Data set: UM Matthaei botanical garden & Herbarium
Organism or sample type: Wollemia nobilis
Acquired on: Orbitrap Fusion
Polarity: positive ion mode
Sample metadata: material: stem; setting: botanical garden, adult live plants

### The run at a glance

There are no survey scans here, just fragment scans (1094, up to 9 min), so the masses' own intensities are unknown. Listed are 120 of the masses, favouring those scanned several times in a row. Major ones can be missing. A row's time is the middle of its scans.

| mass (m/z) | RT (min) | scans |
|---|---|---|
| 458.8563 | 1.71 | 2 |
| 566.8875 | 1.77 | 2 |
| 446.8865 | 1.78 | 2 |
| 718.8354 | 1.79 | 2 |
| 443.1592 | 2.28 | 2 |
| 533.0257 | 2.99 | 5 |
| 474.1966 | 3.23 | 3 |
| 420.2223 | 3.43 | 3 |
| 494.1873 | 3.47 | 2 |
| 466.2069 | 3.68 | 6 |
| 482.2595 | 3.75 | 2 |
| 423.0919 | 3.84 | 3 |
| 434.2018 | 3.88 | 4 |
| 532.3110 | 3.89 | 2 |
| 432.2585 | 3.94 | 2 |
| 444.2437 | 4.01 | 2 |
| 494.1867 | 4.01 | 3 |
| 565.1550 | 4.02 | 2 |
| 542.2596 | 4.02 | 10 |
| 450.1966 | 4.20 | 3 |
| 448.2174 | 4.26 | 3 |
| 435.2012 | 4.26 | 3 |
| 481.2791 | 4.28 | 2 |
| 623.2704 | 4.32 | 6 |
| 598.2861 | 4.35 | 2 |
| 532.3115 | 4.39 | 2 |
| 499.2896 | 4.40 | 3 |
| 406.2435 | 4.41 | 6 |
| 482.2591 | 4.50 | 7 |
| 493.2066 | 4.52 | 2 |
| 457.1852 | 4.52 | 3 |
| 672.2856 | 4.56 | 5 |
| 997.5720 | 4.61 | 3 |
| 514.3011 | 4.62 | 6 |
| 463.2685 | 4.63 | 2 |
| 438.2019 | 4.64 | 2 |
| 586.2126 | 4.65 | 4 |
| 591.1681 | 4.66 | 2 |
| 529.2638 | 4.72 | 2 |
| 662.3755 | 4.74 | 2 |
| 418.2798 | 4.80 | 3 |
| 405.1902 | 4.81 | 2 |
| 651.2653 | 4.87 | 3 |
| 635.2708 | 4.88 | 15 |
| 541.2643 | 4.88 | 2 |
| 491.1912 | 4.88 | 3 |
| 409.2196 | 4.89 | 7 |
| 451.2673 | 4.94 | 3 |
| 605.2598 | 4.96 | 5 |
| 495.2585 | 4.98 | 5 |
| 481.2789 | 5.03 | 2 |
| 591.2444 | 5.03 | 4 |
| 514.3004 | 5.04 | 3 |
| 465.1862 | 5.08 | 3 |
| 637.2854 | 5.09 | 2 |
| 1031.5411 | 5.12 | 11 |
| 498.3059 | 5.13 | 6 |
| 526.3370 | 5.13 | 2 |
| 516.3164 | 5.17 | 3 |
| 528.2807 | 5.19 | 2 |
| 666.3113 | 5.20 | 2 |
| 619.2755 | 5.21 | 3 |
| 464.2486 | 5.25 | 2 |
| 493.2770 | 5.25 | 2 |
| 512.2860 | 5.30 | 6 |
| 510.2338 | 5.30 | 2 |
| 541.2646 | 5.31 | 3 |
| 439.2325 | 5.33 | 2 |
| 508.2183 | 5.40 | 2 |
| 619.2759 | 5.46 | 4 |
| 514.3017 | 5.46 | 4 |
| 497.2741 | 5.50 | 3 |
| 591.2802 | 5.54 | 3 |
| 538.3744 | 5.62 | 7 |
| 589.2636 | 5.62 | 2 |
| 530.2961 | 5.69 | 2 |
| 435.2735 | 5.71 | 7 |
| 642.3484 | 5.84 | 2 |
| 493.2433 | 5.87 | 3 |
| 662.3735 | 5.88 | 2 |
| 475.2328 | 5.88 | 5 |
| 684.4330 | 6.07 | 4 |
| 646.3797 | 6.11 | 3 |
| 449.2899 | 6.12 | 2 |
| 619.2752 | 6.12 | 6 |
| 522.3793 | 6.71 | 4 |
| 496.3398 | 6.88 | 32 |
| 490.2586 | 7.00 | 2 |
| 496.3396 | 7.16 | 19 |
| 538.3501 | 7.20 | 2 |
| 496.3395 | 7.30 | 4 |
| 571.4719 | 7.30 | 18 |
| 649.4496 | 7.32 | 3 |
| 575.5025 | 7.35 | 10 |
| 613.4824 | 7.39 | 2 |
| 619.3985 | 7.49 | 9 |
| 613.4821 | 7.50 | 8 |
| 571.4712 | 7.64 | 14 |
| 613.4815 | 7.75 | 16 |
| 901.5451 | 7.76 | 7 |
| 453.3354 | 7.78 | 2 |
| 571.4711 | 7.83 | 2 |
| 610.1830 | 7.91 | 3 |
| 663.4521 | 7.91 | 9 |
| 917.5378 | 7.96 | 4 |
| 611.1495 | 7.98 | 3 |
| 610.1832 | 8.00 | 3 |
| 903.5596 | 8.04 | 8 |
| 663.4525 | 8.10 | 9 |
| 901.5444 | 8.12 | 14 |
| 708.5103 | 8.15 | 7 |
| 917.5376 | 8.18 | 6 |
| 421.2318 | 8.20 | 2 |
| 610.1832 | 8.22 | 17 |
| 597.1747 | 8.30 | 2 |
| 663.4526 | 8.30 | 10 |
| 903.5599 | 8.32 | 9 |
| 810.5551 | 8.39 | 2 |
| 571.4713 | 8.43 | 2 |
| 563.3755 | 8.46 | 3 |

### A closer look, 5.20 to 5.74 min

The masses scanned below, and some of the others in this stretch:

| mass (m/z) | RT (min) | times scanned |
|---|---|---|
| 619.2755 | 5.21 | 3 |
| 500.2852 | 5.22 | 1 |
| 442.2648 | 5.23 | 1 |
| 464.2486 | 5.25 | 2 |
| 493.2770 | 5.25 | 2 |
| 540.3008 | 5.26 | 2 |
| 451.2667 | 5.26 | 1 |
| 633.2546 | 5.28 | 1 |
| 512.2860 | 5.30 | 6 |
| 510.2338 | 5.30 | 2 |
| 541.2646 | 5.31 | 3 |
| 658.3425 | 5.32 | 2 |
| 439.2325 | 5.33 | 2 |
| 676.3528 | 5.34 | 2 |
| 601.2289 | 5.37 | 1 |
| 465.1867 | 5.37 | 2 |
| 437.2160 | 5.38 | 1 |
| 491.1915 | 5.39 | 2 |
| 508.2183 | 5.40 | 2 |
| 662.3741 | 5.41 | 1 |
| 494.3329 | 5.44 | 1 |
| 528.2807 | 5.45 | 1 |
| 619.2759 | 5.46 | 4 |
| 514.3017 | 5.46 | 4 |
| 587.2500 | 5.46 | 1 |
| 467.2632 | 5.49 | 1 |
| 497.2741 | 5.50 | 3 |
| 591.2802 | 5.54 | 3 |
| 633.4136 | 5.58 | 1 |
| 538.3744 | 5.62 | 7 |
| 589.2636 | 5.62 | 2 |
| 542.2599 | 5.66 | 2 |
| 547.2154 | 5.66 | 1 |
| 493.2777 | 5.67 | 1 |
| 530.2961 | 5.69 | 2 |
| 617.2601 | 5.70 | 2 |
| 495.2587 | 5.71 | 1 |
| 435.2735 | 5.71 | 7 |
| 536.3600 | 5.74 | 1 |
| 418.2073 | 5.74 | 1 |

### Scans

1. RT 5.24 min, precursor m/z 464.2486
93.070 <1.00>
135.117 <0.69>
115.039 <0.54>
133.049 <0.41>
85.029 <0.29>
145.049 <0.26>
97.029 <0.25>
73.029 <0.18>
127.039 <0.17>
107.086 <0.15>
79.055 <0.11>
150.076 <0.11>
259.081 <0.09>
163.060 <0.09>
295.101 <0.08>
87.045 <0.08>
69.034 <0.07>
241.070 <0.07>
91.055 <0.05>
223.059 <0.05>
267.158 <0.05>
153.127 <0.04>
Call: C21H38NO10+; most likely C21H34O10 as [M+NH4]+. No structure assigned. Estimated probability 1.00.
Chance of each structure for C21H34O10 [M+NH4]+:
CC1(C)C2CC=C(COC3OC(COC4OCC(O)(CO)C4O)C(O)C(O)C3O)C1C2, p=7%
CC1(C)C2CC=C(COC3OC(COC4OC(CO)C(O)C4O)C(O)C(O)C3O)C1C2, p=6%
CC1(C)C2C=C(COC3OC(COC4OCC(O)(CO)C4O)C(O)C(O)C3O)CC1C2, p=6%
CC1(C)C2CC=C(COC3OC(COC4OCC(O)C(O)C4O)C(O)C(O)C3O)C1C2, p=5%
not listed, p=76%
Peaks:
m/z 69.034 C4H5O+
m/z 73.029 C3H5O2+
m/z 79.055 C6H7+
m/z 85.029 C4H5O2+
m/z 87.045 C4H7O2+
m/z 91.055 C7H7+
m/z 93.070 C7H9+
m/z 97.029 C5H5O2+
m/z 107.086 C8H11+
m/z 115.039 C5H7O3+
m/z 127.039 C6H7O3+
m/z 133.049 C5H9O4+
m/z 135.117 C10H15+
m/z 145.049 C6H9O4+
m/z 150.076 C5H12NO4+
m/z 153.127 C10H17O+
m/z 163.060 C6H11O5+
m/z 223.059 C11H11O5+
m/z 241.070 C11H13O6+
m/z 259.081 C11H15O7+
m/z 267.158 C15H23O4+
m/z 295.101 C11H19O9+

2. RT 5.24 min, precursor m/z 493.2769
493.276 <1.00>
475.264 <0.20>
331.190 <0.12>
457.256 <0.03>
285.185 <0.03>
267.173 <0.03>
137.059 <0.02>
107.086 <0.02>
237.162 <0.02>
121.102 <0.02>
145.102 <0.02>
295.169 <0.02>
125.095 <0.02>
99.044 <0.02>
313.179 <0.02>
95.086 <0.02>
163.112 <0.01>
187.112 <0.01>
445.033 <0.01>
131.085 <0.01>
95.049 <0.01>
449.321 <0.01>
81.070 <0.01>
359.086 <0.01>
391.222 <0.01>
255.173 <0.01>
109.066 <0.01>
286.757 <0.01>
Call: Best ion formula, uncertain: C25H42NaO8+. Estimated probability 0.75.
Peaks:
m/z 81.070 C6H9+
m/z 95.049 C6H7O+
m/z 95.086 C7H11+
m/z 99.044 C5H7O2+
m/z 107.086 C8H11+
m/z 109.066 C7H9O+
m/z 121.102 C9H13+
m/z 125.095 C8H13O+
m/z 131.085 C10H11+
m/z 137.059 C8H9O2+
m/z 145.102 C11H13+
m/z 163.112 C11H15O+
m/z 187.112 C13H15O+
m/z 475.264 C25H40NaO7+
m/z 493.276 C25H42NaO8+ (precursor)

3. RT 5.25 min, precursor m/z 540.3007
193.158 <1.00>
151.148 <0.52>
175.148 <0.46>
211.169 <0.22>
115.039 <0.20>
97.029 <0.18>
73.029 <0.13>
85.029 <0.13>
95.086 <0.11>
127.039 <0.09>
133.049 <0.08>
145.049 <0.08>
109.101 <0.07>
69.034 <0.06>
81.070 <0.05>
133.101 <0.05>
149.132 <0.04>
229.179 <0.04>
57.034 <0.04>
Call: C24H46NO12+; most likely C24H42O12 as [M+NH4]+. No structure assigned. Estimated probability 0.98.
Peaks:
m/z 57.034 C3H5O+
m/z 69.034 C4H5O+
m/z 73.029 C3H5O2+
m/z 81.070 C6H9+
m/z 85.029 C4H5O2+
m/z 95.086 C7H11+
m/z 97.029 C5H5O2+
m/z 109.101 C8H13+
m/z 115.039 C5H7O3+
m/z 127.039 C6H7O3+
m/z 133.049 C5H9O4+
m/z 133.101 C10H13+
m/z 145.049 C6H9O4+
m/z 149.132 C11H17+
m/z 151.148 C11H19+
m/z 175.148 C13H19+
m/z 193.158 C13H21O+
m/z 211.169 C13H23O2+
m/z 229.179 C13H25O3+

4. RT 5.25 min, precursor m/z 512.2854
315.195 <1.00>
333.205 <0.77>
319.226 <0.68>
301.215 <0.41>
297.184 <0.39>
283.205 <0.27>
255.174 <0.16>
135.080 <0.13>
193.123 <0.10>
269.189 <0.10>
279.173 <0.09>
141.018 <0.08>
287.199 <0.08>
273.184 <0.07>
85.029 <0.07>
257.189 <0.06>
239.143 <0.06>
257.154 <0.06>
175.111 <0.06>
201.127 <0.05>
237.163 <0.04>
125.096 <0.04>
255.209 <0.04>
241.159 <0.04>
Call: C26H42NO9+; most likely C26H38O9 as [M+NH4]+. No structure assigned. Estimated probability 0.88.
Peaks:
m/z 85.029 C4H5O2+
m/z 125.096 C8H13O+
m/z 135.080 C9H11O+
m/z 141.018 C6H5O4+
m/z 175.111 C12H15O+
m/z 193.123 C12H17O2+
m/z 201.127 C14H17O+
m/z 237.163 C18H21+
m/z 239.143 C17H19O+
m/z 241.159 C17H21O+
m/z 255.174 C18H23O+
m/z 257.154 C17H21O2+
m/z 257.189 C18H25O+
m/z 269.189 C19H25O+
m/z 273.184 C18H25O2+
m/z 279.173 C20H23O+
m/z 283.205 C20H27O+
m/z 287.199 C19H27O2+
m/z 301.215 C20H29O2+
m/z 315.195 C20H27O3+
m/z 319.226 C20H31O3+
m/z 333.205 C20H29O4+

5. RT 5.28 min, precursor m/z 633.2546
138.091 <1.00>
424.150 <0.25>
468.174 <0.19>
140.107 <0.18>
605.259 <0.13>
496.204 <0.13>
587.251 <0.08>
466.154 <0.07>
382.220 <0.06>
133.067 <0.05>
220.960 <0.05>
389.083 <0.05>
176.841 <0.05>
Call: Best ion formula, uncertain: C33H37N4O9+. This scan alone may not settle the call. Estimated probability 0.71.
Peaks:
m/z 138.091 C8H12NO+
m/z 140.107 C8H14NO+
m/z 424.150 C22H22N3O6+
m/z 468.174 C24H26N3O7+
m/z 587.251 C32H35N4O7+
m/z 605.259 C32H37N4O8+

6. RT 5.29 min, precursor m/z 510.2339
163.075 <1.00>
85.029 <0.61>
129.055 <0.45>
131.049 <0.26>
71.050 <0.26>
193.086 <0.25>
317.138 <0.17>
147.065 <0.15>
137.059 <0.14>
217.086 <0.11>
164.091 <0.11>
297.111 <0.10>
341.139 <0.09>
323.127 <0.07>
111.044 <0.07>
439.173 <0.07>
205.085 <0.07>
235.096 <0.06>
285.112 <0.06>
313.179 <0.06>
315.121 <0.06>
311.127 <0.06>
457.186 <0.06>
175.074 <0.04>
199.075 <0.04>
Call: C25H36NO10+; most likely C25H32O10 as [M+NH4]+. No structure assigned. Estimated probability 0.99.
Chance of each structure for C25H32O10 [M+NH4]+:
Massonianoside B, COc1cc(C2Oc3c(O)cc(CCCO)cc3C2CO)ccc1OC1OC(C)C(O)C(O)C1O, p=16%
COc1cc(C2Oc3cc(CCCO)ccc3OC2COC2OC(C)C(O)C(O)C2O)ccc1O, p=5%
not listed, p=79%
Peaks:
m/z 71.050 C4H7O+
m/z 85.029 C4H5O2+
m/z 111.044 C6H7O2+
m/z 129.055 C6H9O3+
m/z 131.049 C9H7O+
m/z 137.059 C8H9O2+
m/z 147.065 C6H11O4+
m/z 163.075 C10H11O2+
m/z 164.091 C6H14NO4+
m/z 175.074 C11H11O2+
m/z 193.086 C11H13O3+
m/z 199.075 C13H11O2+
m/z 205.085 C12H13O3+
m/z 217.086 C13H13O3+
m/z 235.096 C13H15O4+
m/z 285.112 C17H17O4+
m/z 313.179 C20H25O3+
m/z 315.121 C18H19O5+
m/z 317.138 C18H21O5+
m/z 439.173 C25H27O7+
m/z 457.186 C25H29O8+

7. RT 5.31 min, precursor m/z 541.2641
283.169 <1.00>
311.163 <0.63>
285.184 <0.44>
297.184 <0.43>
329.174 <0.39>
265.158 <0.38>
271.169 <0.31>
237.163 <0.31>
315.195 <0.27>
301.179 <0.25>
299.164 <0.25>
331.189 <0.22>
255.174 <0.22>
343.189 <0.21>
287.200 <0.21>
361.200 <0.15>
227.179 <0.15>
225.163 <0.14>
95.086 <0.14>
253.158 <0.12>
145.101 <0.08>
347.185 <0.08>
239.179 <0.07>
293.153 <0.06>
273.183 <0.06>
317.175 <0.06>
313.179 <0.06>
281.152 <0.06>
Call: C27H41O11+; most likely C27H40O11 as [M+H]+. No structure assigned. Estimated probability 0.93.
Peaks:
m/z 95.086 C7H11+
m/z 145.101 C11H13+
m/z 225.163 C17H21+
m/z 227.179 C17H23+
m/z 237.163 C18H21+
m/z 239.179 C18H23+
m/z 253.158 C18H21O+
m/z 255.174 C18H23O+
m/z 265.158 C19H21O+
m/z 271.169 C18H23O2+
m/z 273.183 C18H25O2+
m/z 281.152 C19H21O2+
m/z 283.169 C19H23O2+
m/z 285.184 C19H25O2+
m/z 287.200 C19H27O2+
m/z 293.153 C20H21O2+
m/z 297.184 C20H25O2+
m/z 299.164 C19H23O3+
m/z 301.179 C19H25O3+
m/z 313.179 C20H25O3+
m/z 315.195 C20H27O3+
m/z 317.175 C19H25O4+
m/z 329.174 C20H25O4+
m/z 331.189 C20H27O4+
m/z 343.189 C21H27O4+
m/z 347.185 C20H27O5+
m/z 361.200 C21H29O5+

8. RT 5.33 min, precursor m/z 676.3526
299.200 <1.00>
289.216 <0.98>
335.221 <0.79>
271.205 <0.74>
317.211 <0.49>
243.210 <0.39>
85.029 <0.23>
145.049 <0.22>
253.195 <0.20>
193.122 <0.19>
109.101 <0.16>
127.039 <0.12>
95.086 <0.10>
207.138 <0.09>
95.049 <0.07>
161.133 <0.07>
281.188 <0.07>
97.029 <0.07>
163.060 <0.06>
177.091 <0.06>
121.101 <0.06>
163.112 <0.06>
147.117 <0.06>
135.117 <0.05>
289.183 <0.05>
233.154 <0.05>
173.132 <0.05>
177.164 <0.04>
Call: C32H54NO14+; most likely C32H50O14 as [M+NH4]+. No structure assigned. Estimated probability 0.98.
Peaks:
m/z 85.029 C4H5O2+
m/z 95.049 C6H7O+
m/z 95.086 C7H11+
m/z 97.029 C5H5O2+
m/z 109.101 C8H13+
m/z 121.101 C9H13+
m/z 127.039 C6H7O3+
m/z 135.117 C10H15+
m/z 145.049 C6H9O4+
m/z 147.117 C11H15+
m/z 161.133 C12H17+
m/z 163.060 C6H11O5+
m/z 163.112 C11H15O+
m/z 173.132 C13H17+
m/z 177.091 C11H13O2+
m/z 177.164 C13H21+
m/z 193.122 C12H17O2+
m/z 207.138 C13H19O2+
m/z 233.154 C15H21O2+
m/z 243.210 C18H27+
m/z 253.195 C19H25+
m/z 271.205 C19H27O+
m/z 289.216 C19H29O2+
m/z 299.200 C20H27O2+
m/z 317.211 C20H29O3+
m/z 335.221 C20H31O4+

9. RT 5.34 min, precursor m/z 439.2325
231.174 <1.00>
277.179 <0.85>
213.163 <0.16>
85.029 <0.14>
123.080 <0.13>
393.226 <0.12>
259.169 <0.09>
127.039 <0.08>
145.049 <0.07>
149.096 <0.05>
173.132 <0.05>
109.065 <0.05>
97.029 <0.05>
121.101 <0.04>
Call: Ion formula C23H35O8+; adduct and structure open. Estimated probability 0.99.
Peaks:
m/z 85.029 C4H5O2+
m/z 97.029 C5H5O2+
m/z 109.065 C7H9O+
m/z 121.101 C9H13+
m/z 123.080 C8H11O+
m/z 127.039 C6H7O3+
m/z 145.049 C6H9O4+
m/z 149.096 C10H13O+
m/z 173.132 C13H17+
m/z 213.163 C16H21+
m/z 231.174 C16H23O+
m/z 259.169 C17H23O2+
m/z 277.179 C17H25O3+
m/z 393.226 C22H33O6+

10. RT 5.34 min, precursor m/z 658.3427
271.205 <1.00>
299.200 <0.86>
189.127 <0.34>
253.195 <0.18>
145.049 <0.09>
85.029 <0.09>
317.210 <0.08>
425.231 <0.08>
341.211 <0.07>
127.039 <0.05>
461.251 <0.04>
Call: C32H52NO13+; most likely C32H48O13 as [M+NH4]+. No structure assigned. Estimated probability 0.97. Likely class: Prenol lipids.
Peaks:
m/z 85.029 C4H5O2+
m/z 127.039 C6H7O3+
m/z 145.049 C6H9O4+
m/z 189.127 C13H17O+
m/z 253.195 C19H25+
m/z 271.205 C19H27O+
m/z 299.200 C20H27O2+
m/z 317.210 C20H29O3+
m/z 341.211 C22H29O3+
m/z 461.251 C26H37O7+

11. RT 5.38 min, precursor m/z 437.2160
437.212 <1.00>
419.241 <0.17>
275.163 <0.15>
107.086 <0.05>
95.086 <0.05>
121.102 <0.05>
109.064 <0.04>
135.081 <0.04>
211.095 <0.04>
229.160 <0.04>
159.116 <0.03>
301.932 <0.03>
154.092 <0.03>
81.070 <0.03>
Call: Precursor loses C6H10O5 to 275.163. Small ions: 159.116 C12H15+, 135.081 C9H11O+, 121.102 C9H13+, 107.086 C8H11+, 95.086 C7H11+, 81.070 C6H9+.

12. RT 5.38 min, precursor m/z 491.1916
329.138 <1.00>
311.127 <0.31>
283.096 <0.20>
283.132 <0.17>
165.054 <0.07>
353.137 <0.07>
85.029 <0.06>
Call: C25H31O10+; most likely C25H30O10 as [M+H]+. No structure assigned. Estimated probability 0.98.
Peaks:
m/z 85.029 C4H5O2+
m/z 165.054 C9H9O3+
m/z 283.096 C17H15O4+
m/z 283.132 C18H19O3+
m/z 311.127 C19H19O4+
m/z 329.138 C19H21O5+
m/z 353.137 C21H21O5+

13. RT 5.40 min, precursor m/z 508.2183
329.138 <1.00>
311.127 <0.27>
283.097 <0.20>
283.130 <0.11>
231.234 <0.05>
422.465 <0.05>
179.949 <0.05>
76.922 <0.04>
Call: Comes out with scan 12, and the two masses fit one molecule, C25H30O10, as [M+H]+ there and [M+NH4]+ here. That would make the ion C25H34NO10+.
Peaks:
m/z 283.097 C17H15O4+
m/z 311.127 C19H19O4+
m/z 329.138 C19H21O5+

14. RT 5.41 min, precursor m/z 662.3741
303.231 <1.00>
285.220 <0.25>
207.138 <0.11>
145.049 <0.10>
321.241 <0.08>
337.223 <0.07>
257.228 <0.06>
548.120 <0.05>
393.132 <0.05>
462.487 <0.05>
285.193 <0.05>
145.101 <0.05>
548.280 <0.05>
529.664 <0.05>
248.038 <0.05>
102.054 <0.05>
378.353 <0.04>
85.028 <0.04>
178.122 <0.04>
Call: C32H56NO13+; most likely C32H52O13 as [M+NH4]+. No structure assigned. Estimated probability 0.85.
Chance of each structure for C32H52O13 [M+NH4]+:
C=C1CCC2C(C)(C(=O)OC3OC(CO)C(O)C(O)C3O)CCCC2(C)C1CCC(C)=CCOC1OC(CO)C(O)C(O)C1O, p=24%
not listed, p=76%
Peaks:
m/z 85.028 C4H5O2+
m/z 145.049 C6H9O4+
m/z 145.101 C11H13+
m/z 178.122 C11H16NO+
m/z 207.138 C13H19O2+
m/z 285.220 C20H29O+
m/z 303.231 C20H31O2+
m/z 321.241 C20H33O3+
m/z 337.223 C16H33O7+

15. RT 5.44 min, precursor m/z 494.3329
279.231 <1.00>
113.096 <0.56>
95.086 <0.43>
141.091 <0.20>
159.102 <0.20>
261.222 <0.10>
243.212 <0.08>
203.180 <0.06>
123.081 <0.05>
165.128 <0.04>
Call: Small ions: 159.102 C8H15O3+, 141.091 C8H13O2+, 113.096 C7H13O+, 95.086 C7H11+.

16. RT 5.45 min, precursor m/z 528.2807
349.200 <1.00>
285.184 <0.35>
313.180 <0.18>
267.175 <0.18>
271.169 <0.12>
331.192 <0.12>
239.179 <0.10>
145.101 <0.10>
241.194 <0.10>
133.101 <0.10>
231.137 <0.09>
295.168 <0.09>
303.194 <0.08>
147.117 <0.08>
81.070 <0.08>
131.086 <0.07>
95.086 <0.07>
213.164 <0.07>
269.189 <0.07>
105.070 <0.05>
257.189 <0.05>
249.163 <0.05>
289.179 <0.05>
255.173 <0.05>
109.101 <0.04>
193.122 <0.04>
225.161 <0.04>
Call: C26H42NO10+; most likely C26H38O10 as [M+NH4]+. No structure assigned. Estimated probability 0.98.
Peaks:
m/z 81.070 C6H9+
m/z 95.086 C7H11+
m/z 105.070 C8H9+
m/z 109.101 C8H13+
m/z 131.086 C10H11+
m/z 133.101 C10H13+
m/z 145.101 C11H13+
m/z 147.117 C11H15+
m/z 193.122 C12H17O2+
m/z 213.164 C16H21+
m/z 231.137 C15H19O2+
m/z 239.179 C18H23+
m/z 241.194 C18H25+
m/z 249.163 C19H21+
m/z 255.173 C18H23O+
m/z 257.189 C18H25O+
m/z 267.175 C19H23O+
m/z 269.189 C19H25O+
m/z 271.169 C18H23O2+
m/z 285.184 C19H25O2+
m/z 289.179 C18H25O3+
m/z 303.194 C19H27O3+
m/z 331.192 C23H25NO+•
m/z 349.200 C20H29O5+

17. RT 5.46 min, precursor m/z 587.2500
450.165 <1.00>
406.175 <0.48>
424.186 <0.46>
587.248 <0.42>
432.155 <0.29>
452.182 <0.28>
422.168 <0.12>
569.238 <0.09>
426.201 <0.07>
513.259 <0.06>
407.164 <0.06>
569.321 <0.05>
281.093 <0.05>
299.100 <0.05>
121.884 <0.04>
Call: Best ion formula, uncertain: C32H35N4O7+. This scan alone may not settle the call. Estimated probability 0.72.
Peaks:
m/z 281.093 C16H13N2O3+
m/z 406.175 C23H24N3O4+
m/z 407.164 C28H23O3+
m/z 424.186 C23H26N3O5+
m/z 426.201 C23H28N3O5+
m/z 432.155 C24H22N3O5+
m/z 450.165 C24H24N3O6+
m/z 452.182 C24H26N3O6+
m/z 569.238 C32H33N4O6+
m/z 587.248 C32H35N4O7+ (precursor)

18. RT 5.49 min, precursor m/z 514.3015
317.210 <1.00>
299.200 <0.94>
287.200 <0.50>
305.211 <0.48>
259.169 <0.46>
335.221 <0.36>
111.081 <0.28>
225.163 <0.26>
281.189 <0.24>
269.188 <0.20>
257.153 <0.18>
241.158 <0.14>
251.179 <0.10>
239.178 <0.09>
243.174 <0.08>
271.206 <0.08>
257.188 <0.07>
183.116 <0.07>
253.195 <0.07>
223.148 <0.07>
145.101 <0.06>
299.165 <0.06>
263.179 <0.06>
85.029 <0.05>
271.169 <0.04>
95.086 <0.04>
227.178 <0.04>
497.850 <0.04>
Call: C26H44NO9+; most likely C26H40O9 as [M+NH4]+. No structure assigned. Estimated probability 0.98.
Peaks:
m/z 85.029 C4H5O2+
m/z 95.086 C7H11+
m/z 111.081 C7H11O+
m/z 145.101 C11H13+
m/z 183.116 C14H15+
m/z 223.148 C17H19+
m/z 225.163 C17H21+
m/z 227.178 C17H23+
m/z 239.178 C18H23+
m/z 241.158 C17H21O+
m/z 243.174 C17H23O+
m/z 251.179 C19H23+
m/z 253.195 C19H25+
m/z 257.153 C17H21O2+
m/z 257.188 C18H25O+
m/z 259.169 C17H23O2+
m/z 263.179 C20H23+
m/z 269.188 C19H25O+
m/z 271.169 C18H23O2+
m/z 271.206 C19H27O+
m/z 281.189 C20H25O+
m/z 287.200 C19H27O2+
m/z 305.211 C19H29O3+
m/z 317.210 C20H29O3+
m/z 335.221 C20H31O4+

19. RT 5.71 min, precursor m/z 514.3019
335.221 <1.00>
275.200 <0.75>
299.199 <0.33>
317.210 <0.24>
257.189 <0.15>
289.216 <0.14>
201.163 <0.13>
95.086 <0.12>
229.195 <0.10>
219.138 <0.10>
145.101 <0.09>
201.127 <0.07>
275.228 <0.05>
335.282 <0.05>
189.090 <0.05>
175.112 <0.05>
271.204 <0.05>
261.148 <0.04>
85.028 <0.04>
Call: C26H44NO9+; most likely C26H40O9 as [M+NH4]+. No structure assigned. Estimated probability 0.93.
Peaks:
m/z 85.028 C4H5O2+
m/z 95.086 C7H11+
m/z 145.101 C11H13+
m/z 175.112 C12H15O+
m/z 189.090 C12H13O2+
m/z 201.127 C14H17O+
m/z 201.163 C15H21+
m/z 219.138 C14H19O2+
m/z 229.195 C17H25+
m/z 257.189 C18H25O+
m/z 261.148 C16H21O3+
m/z 271.204 C19H27O+
m/z 275.200 C18H27O2+
m/z 289.216 C19H29O2+
m/z 317.210 C20H29O3+
m/z 335.221 C20H31O4+

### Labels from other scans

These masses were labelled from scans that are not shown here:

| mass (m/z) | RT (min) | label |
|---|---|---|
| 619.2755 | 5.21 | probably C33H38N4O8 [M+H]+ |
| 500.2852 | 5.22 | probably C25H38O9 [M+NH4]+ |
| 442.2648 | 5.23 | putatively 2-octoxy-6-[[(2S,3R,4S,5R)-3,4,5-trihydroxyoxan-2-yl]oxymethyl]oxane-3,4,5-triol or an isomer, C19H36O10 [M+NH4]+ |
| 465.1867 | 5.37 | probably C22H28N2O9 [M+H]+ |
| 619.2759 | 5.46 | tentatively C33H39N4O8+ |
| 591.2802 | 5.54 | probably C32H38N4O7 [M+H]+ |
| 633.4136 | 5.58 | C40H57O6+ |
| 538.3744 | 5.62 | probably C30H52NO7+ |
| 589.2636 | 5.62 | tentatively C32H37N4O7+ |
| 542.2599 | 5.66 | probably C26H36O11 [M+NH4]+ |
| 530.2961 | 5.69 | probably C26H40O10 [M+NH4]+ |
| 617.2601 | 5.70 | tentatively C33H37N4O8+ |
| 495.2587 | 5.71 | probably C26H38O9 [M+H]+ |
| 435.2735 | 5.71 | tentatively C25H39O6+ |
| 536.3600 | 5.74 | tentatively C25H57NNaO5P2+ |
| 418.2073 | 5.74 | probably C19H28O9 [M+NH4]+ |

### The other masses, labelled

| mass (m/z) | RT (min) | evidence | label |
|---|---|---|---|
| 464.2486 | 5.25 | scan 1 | probably C21H34O10 [M+NH4]+ |
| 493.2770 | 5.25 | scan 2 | tentatively C25H42NaO8+ |
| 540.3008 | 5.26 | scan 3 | probably C24H42O12 [M+NH4]+ |
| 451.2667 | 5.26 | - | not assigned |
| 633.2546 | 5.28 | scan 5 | tentatively C33H37N4O9+ |
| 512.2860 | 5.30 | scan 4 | probably C26H38O9 [M+NH4]+ |
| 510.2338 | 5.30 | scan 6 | probably C25H32O10 [M+NH4]+ |
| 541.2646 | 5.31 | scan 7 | probably C27H40O11 [M+H]+ |
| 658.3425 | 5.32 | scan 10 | probably C32H48O13 [M+NH4]+ |
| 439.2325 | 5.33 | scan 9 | C23H35O8+ |
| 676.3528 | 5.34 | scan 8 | probably C32H50O14 [M+NH4]+ |
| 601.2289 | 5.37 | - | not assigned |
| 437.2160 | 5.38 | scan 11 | not assigned |
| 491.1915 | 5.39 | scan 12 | probably C25H30O10 [M+H]+ |
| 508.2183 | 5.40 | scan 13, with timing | probably [M+NH4]+ of the molecule that gives 491.1915 (C25H30O10) |
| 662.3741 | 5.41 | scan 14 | probably C32H52O13 [M+NH4]+ |
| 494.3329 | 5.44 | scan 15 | not assigned |
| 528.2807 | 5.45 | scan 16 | probably C26H38O10 [M+NH4]+ |
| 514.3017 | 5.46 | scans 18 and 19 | probably C26H40O9 [M+NH4]+ |
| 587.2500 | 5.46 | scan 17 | tentatively C32H35N4O7+ |
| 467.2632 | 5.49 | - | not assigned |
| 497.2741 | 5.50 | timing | probably [M+H]+ of the molecule that gives 514.3017 (C26H40O9) |
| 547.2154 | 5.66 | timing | probably [M+Na]+ of the molecule that gives 542.2599 (C26H36O11) |
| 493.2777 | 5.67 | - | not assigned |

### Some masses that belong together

- At 5.39 min, 2 masses probably come from one molecule, C25H30O10: 491.1915 [M+H]+ and 508.2183 [M+NH4]+.
- At 5.46 min, 2 masses probably come from one molecule, C26H40O9: 514.3017 [M+NH4]+ and 497.2741 [M+H]+.
- At 5.66 min, 2 masses probably come from one molecule, C26H36O11: 542.2599 [M+NH4]+ and 547.2154 [M+Na]+.